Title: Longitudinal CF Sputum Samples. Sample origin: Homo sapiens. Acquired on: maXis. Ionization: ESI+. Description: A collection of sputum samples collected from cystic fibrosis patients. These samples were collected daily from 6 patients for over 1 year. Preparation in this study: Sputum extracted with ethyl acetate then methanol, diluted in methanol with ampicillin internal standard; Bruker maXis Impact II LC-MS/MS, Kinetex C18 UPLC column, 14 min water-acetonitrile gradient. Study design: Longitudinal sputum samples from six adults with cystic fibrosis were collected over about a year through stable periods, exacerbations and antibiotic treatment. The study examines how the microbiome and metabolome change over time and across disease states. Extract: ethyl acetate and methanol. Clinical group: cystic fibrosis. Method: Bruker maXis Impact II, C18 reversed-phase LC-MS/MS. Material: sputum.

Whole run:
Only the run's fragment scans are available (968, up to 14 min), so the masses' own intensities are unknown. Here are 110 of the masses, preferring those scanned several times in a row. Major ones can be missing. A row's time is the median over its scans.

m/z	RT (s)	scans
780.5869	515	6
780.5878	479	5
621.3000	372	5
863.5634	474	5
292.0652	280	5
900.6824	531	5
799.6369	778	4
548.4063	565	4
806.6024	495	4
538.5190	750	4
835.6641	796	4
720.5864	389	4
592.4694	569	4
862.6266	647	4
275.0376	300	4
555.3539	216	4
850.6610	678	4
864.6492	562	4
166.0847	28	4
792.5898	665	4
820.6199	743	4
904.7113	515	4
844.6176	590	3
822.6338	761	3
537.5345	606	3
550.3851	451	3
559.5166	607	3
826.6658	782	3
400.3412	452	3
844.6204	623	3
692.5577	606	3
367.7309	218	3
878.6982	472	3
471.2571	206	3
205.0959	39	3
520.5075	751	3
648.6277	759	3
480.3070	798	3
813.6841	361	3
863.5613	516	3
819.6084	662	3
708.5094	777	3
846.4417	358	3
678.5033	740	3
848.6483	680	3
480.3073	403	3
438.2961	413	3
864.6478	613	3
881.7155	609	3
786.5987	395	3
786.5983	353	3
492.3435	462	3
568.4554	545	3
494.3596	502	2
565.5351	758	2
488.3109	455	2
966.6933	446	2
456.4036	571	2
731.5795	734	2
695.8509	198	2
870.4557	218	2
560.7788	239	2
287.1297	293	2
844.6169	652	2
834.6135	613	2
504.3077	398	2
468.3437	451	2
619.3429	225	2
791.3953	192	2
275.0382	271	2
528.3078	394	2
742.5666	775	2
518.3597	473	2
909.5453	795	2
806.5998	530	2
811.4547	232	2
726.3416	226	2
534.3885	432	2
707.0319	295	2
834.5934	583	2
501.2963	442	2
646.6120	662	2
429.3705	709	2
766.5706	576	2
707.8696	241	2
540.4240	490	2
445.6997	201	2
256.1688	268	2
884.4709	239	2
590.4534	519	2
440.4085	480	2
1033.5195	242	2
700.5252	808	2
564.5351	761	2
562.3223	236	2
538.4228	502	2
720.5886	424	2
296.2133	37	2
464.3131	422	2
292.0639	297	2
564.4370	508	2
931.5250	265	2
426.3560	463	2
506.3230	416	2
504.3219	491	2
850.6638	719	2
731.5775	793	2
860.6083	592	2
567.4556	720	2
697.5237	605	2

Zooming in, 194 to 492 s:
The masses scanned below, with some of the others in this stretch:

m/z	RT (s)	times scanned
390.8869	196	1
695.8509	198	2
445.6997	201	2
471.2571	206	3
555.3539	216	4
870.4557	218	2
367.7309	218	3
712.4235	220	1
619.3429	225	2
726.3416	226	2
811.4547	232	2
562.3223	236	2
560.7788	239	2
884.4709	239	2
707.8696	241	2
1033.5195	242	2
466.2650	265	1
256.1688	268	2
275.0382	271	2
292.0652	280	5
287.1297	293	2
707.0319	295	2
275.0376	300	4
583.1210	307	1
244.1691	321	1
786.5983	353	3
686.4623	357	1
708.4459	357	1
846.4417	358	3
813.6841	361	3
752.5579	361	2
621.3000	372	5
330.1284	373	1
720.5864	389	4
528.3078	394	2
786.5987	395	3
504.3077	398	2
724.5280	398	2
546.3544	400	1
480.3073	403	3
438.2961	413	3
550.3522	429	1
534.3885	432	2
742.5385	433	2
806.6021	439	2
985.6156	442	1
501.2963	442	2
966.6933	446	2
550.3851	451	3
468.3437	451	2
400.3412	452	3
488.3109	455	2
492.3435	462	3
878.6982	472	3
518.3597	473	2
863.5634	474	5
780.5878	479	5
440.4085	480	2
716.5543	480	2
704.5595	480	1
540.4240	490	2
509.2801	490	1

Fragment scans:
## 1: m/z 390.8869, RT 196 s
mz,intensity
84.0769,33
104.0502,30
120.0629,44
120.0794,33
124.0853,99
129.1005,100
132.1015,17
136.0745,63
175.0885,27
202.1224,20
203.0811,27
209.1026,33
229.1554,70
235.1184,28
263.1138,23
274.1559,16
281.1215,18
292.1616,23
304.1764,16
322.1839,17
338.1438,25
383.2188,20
Fragments with one fitting formula: 132.1015 C6H14NO2+, 124.0853 C6H10N3+, 120.0794 C8H10N+. Often a marker: 120.0794 (phenylalanine immonium); isomers are possible.

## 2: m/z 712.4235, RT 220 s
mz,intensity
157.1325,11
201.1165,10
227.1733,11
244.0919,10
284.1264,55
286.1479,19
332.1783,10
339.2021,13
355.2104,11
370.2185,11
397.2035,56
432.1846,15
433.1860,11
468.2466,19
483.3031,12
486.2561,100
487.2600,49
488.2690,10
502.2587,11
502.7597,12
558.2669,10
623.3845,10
Likely formula C33H57N7O10 ([M+H]+, ion C33H58N7O10+). A better scan would help confirm this.
Peak assignments: 157.1325: C8H17N2O+; 227.1733: C12H23N2O2+; 284.1264: C17H18NO3+; 432.1846: C19H30NO10+; 433.1860: C15H27N7O8+•; 623.3845: C31H53N5O8+•

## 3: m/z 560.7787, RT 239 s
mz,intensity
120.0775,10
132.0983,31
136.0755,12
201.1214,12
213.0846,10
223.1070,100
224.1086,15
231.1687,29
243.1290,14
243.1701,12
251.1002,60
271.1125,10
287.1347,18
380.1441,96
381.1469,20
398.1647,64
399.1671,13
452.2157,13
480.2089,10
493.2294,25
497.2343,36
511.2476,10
Fragments with one fitting formula: 136.0755 C8H10NO+.

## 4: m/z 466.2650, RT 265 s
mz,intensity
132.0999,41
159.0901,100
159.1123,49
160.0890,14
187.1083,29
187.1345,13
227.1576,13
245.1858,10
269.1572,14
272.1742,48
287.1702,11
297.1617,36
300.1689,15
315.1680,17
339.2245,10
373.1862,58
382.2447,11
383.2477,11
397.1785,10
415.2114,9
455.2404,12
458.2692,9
Fragments with one fitting formula: 159.0901 C10H11N2+. Often a marker: 159.0901 (tryptophan immonium); isomers are possible.

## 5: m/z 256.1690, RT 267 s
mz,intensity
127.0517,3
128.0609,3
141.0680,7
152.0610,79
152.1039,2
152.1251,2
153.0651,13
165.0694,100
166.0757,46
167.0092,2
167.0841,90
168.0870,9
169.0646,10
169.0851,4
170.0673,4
Ion formula C17H22NO+; adduct and structure open.
Peak assignments: 141.0680: C11H9+; 152.0610: C12H8+•; 167.0841: C13H11+ (C4H11NO lost)

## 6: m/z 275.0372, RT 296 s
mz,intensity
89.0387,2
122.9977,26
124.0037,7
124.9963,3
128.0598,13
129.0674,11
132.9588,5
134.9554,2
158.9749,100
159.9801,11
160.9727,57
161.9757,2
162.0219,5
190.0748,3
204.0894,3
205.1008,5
Best ion formula, uncertain: C16H13Cl2+.
Peak assignments: 122.9977: C7H4Cl+; 132.9588: C5H3Cl2+; 158.9749: C7H5Cl2+; 205.1008: C16H13+ (Cl2 lost)

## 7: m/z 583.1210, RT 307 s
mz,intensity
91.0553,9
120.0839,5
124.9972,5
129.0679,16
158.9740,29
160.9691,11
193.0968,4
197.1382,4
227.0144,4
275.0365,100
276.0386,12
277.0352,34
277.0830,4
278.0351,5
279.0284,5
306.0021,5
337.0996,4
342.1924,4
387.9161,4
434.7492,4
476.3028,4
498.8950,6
Best ion formula, uncertain: C26H29Cl2N2O9+.
Peak assignments: 124.9972: C4HN2O3+; 129.0679: C10H9+; 158.9740: C7H5Cl2+; 278.0351: C17H9ClNO+
Structure candidates for C26H28Cl2N2O9 [M+H]+, most likely first: CN(C(=O)OC1OC(C(=O)NCC(=O)O)C(O)C(O)C1O)C1CCC(c2ccc(Cl)c(Cl)c2)c2ccccc21 (in silico) (0.13); other (0.87)

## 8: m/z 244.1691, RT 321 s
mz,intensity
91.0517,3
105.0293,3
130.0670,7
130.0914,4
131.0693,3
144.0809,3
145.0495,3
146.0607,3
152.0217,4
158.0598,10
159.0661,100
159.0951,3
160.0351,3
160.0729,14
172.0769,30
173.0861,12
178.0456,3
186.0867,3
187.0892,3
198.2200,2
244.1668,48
Likely formula C16H21NO ([M+H]+, ion C16H22NO+). A better scan would help confirm this.
Peak assignments: 159.0661: C10H9NO+•; 244.1668: C16H22NO+ (precursor)
Structure candidates for C16H21NO [M+H]+, most likely first: HHQ, CCCCCCCc1cc(=O)c2ccccc2[nH]1 (0.26); 2-(5-methylhexyl)-1H-quinolin-4-one, CC(C)CCCCc1cc(=O)c2ccccc2[nH]1 (0.07); other (0.67)

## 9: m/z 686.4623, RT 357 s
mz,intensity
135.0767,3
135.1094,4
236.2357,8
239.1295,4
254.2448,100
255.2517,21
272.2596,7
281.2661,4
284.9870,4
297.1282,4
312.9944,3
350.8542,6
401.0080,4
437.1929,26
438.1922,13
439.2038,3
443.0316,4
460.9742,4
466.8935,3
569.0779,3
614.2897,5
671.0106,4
Best ion formula, uncertain: C34H64N5O9+. A better scan would help confirm this.
Peak assignments: 236.2357: C16H30N+; 254.2448: C16H32NO+; 255.2517: C14H31N4+

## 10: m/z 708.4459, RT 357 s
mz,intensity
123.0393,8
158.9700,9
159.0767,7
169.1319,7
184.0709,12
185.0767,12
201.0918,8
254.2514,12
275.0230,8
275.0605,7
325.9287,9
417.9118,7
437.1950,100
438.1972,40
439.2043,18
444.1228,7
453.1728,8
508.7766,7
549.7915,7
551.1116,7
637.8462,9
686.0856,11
Best ion formula, uncertain: C34H63N5NaO9+. This ion alone may not settle the call.
Peak assignments: 123.0393: C2H7N2O4+; 159.0767: C9H12NaO+; 169.1319: C9H17N2O+; 185.0767: C7H14NaO4+; 437.1950: C18H30N4NaO7+

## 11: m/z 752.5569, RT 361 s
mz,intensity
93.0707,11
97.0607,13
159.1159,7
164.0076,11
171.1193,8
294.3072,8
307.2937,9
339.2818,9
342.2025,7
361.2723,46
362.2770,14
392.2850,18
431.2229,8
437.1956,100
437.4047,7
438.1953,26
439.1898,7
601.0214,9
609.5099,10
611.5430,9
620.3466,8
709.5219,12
Best ion formula, uncertain: C43H79NO7P+. Much of the strong signal is not assigned to this ion.

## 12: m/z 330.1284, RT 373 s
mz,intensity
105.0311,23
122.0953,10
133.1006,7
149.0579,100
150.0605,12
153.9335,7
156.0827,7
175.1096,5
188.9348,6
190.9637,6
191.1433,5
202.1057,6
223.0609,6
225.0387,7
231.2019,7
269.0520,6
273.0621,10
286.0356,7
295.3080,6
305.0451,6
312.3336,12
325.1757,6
Fragments with one fitting formula: 133.1006 C10H13+, 122.0953 C8H12N+.

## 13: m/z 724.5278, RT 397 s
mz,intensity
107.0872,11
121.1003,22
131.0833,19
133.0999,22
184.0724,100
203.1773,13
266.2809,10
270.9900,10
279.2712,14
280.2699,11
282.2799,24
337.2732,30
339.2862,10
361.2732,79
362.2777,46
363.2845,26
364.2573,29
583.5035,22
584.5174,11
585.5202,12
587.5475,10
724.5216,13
Best ion formula, uncertain: C41H75NO7P+. Likely class: Glycerophospholipids.
Peak assignments: 121.1003: C9H13+; 131.0833: C10H11+; 133.0999: C10H13+; 203.1773: C15H23+; 266.2809: C18H36N+; 339.2862: C21H39O3+; 362.2777: C19H41NO3P+; 363.2845: C23H39O3+; 364.2573: C18H39NO4P+; 583.5035: C39H67O3+; 585.5202: C39H69O3+; 724.5216: C41H75NO7P+ (precursor)

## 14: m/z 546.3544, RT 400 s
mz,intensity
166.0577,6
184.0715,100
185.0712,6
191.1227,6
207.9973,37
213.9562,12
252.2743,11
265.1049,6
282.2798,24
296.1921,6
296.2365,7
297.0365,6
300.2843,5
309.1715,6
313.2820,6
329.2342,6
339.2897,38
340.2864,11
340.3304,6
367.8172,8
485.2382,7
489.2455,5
Likely formula C28H52NO7P ([M+H]+, ion C28H53NO7P+). Likely class: Glycerophospholipids.
Peak assignments: 207.9973: C5H7NO6P+; 296.2365: C21H30N+

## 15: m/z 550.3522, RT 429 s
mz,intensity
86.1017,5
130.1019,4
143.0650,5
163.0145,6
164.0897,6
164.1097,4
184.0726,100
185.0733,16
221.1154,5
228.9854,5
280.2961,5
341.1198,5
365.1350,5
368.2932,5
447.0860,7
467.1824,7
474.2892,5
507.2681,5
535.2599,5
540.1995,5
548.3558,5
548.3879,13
Likely formula C27H52NO8P ([M+H]+, ion C27H53NO8P+). A better scan would help confirm this.
Peak assignments: 163.0145: C5H8O4P+; 164.0897: C6H14NO4+; 221.1154: C13H17O3+; 280.2961: C19H38N+; 365.1350: C15H26O8P+; 368.2932: C25H38NO+

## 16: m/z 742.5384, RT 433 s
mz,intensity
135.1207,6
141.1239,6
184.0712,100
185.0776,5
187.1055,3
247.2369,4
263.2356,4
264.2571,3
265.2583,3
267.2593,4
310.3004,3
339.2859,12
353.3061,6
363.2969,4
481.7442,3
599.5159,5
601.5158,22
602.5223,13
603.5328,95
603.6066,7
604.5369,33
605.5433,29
Ion formula C41H77NO8P+; adduct and structure open. A better scan would help confirm this.
Peak assignments: 263.2356: C18H31O+; 339.2859: C21H39O3+; 601.5158: C39H69O4+; 602.5223: C35H73NO4P+; 603.5328: C39H71O4+; 605.5433: C39H73O4+

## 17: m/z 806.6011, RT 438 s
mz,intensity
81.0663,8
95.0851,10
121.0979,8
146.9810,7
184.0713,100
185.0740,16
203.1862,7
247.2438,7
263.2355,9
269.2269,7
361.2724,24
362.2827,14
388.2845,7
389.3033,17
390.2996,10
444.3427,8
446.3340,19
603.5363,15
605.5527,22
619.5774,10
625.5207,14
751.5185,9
Best ion formula, uncertain: C47H85NO7P+.
Peak assignments: 95.0851: C7H11+; 263.2355: C18H31O+; 361.2724: C23H37O3+; 362.2827: C26H36N+; 389.3033: C25H41O3+; 390.2996: C24H40NO3+; 444.3427: C28H46NO3+; 446.3340: C24H49NO4P+

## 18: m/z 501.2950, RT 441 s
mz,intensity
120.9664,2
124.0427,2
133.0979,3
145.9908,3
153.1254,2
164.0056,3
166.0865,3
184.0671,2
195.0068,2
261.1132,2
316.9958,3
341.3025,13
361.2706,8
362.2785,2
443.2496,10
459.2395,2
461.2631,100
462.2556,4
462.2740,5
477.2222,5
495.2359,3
Candidate ion formulas, none certain: C24H47NaO7P+ 0.09.

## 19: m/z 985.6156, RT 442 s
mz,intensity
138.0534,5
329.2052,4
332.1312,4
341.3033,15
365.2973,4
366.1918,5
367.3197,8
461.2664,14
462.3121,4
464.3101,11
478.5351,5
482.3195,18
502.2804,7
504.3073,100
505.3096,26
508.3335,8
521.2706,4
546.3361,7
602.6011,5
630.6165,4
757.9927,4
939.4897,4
Best ion formula, uncertain: C56H89O14+. A better scan would help confirm this.
Peak assignments: 341.3033: C21H41O3+; 367.3197: C23H43O3+; 461.2664: C30H37O4+; 464.3101: C27H44O6+•; 482.3195: C27H46O7+•; 504.3073: C29H44O7+•

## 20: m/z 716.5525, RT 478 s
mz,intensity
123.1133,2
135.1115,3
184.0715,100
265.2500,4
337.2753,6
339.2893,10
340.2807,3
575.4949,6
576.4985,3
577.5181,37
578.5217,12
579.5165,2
Likely formula C40H78NO7P ([M+H]+, ion C40H79NO7P+).
Peak assignments: 339.2893: C24H37N+•; 575.4949: C37H67O4+; 577.5181: C37H69O4+

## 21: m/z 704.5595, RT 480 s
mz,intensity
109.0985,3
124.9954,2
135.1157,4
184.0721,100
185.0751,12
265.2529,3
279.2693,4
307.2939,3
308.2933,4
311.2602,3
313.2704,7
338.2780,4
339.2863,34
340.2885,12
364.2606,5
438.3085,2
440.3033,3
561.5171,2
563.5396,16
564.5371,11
Best ion formula, uncertain: C39H79NO7P+.
Peak assignments: 135.1157: C10H15+; 313.2704: C19H37O3+; 339.2863: C21H39O3+; 364.2606: C25H34NO+

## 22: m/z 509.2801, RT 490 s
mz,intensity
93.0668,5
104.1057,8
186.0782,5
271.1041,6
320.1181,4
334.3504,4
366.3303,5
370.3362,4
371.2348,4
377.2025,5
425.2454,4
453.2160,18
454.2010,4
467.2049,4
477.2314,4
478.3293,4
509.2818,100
Mass differences fit C4H8 to 453.2160. Fragments with one fitting formula: 104.1057 C5H14NO+. Often a marker: 104.1057 (choline); isomers are possible.

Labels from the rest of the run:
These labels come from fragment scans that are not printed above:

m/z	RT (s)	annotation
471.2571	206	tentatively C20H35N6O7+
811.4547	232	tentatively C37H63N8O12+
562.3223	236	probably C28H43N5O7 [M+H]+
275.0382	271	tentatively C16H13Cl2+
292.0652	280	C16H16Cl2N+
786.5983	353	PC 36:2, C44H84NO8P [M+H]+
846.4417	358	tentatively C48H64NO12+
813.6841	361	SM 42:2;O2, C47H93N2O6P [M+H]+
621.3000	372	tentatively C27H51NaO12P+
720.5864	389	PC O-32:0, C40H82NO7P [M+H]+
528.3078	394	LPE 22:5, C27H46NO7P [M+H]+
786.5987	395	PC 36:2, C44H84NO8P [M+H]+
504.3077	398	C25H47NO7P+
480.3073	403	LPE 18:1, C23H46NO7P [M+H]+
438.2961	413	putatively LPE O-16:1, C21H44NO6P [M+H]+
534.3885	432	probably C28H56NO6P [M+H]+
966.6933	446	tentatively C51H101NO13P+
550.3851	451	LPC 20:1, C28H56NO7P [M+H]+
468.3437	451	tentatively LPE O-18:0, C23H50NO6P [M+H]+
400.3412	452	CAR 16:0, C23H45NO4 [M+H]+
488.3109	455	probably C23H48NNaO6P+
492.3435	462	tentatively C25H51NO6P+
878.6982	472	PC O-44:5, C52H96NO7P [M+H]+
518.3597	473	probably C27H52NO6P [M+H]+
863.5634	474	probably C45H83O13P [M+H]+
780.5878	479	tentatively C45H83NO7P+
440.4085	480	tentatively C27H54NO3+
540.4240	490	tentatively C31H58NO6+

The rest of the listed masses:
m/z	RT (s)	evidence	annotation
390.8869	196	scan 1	not assigned
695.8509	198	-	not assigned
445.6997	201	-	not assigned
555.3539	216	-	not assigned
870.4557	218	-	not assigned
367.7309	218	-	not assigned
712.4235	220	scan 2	probably C33H57N7O10 [M+H]+
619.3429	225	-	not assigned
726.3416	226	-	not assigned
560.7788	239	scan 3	not assigned
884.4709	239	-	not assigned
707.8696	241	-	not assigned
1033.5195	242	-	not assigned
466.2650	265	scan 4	not assigned
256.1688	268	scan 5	C17H22NO+
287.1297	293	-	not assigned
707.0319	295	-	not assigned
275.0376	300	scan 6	tentatively C16H13Cl2+
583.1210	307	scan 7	tentatively C26H29Cl2N2O9+
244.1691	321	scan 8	probably C16H21NO [M+H]+
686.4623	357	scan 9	tentatively C34H64N5O9+
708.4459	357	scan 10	tentatively C34H63N5NaO9+
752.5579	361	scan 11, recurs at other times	tentatively C43H79NO7P+ (the spectrum may be mixed) (perhaps background, or a peak's tail)
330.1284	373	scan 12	not assigned
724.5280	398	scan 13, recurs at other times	tentatively C41H75NO7P+ (perhaps background, or a peak's tail)
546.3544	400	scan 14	probably C28H52NO7P [M+H]+
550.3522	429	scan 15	probably C27H52NO8P [M+H]+
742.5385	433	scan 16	probably C41H77NO8P+
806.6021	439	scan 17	tentatively C47H85NO7P+
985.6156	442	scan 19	tentatively C56H89O14+
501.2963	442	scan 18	not assigned
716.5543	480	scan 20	probably C40H78NO7P [M+H]+
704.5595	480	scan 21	tentatively C39H79NO7P+
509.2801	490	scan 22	not assigned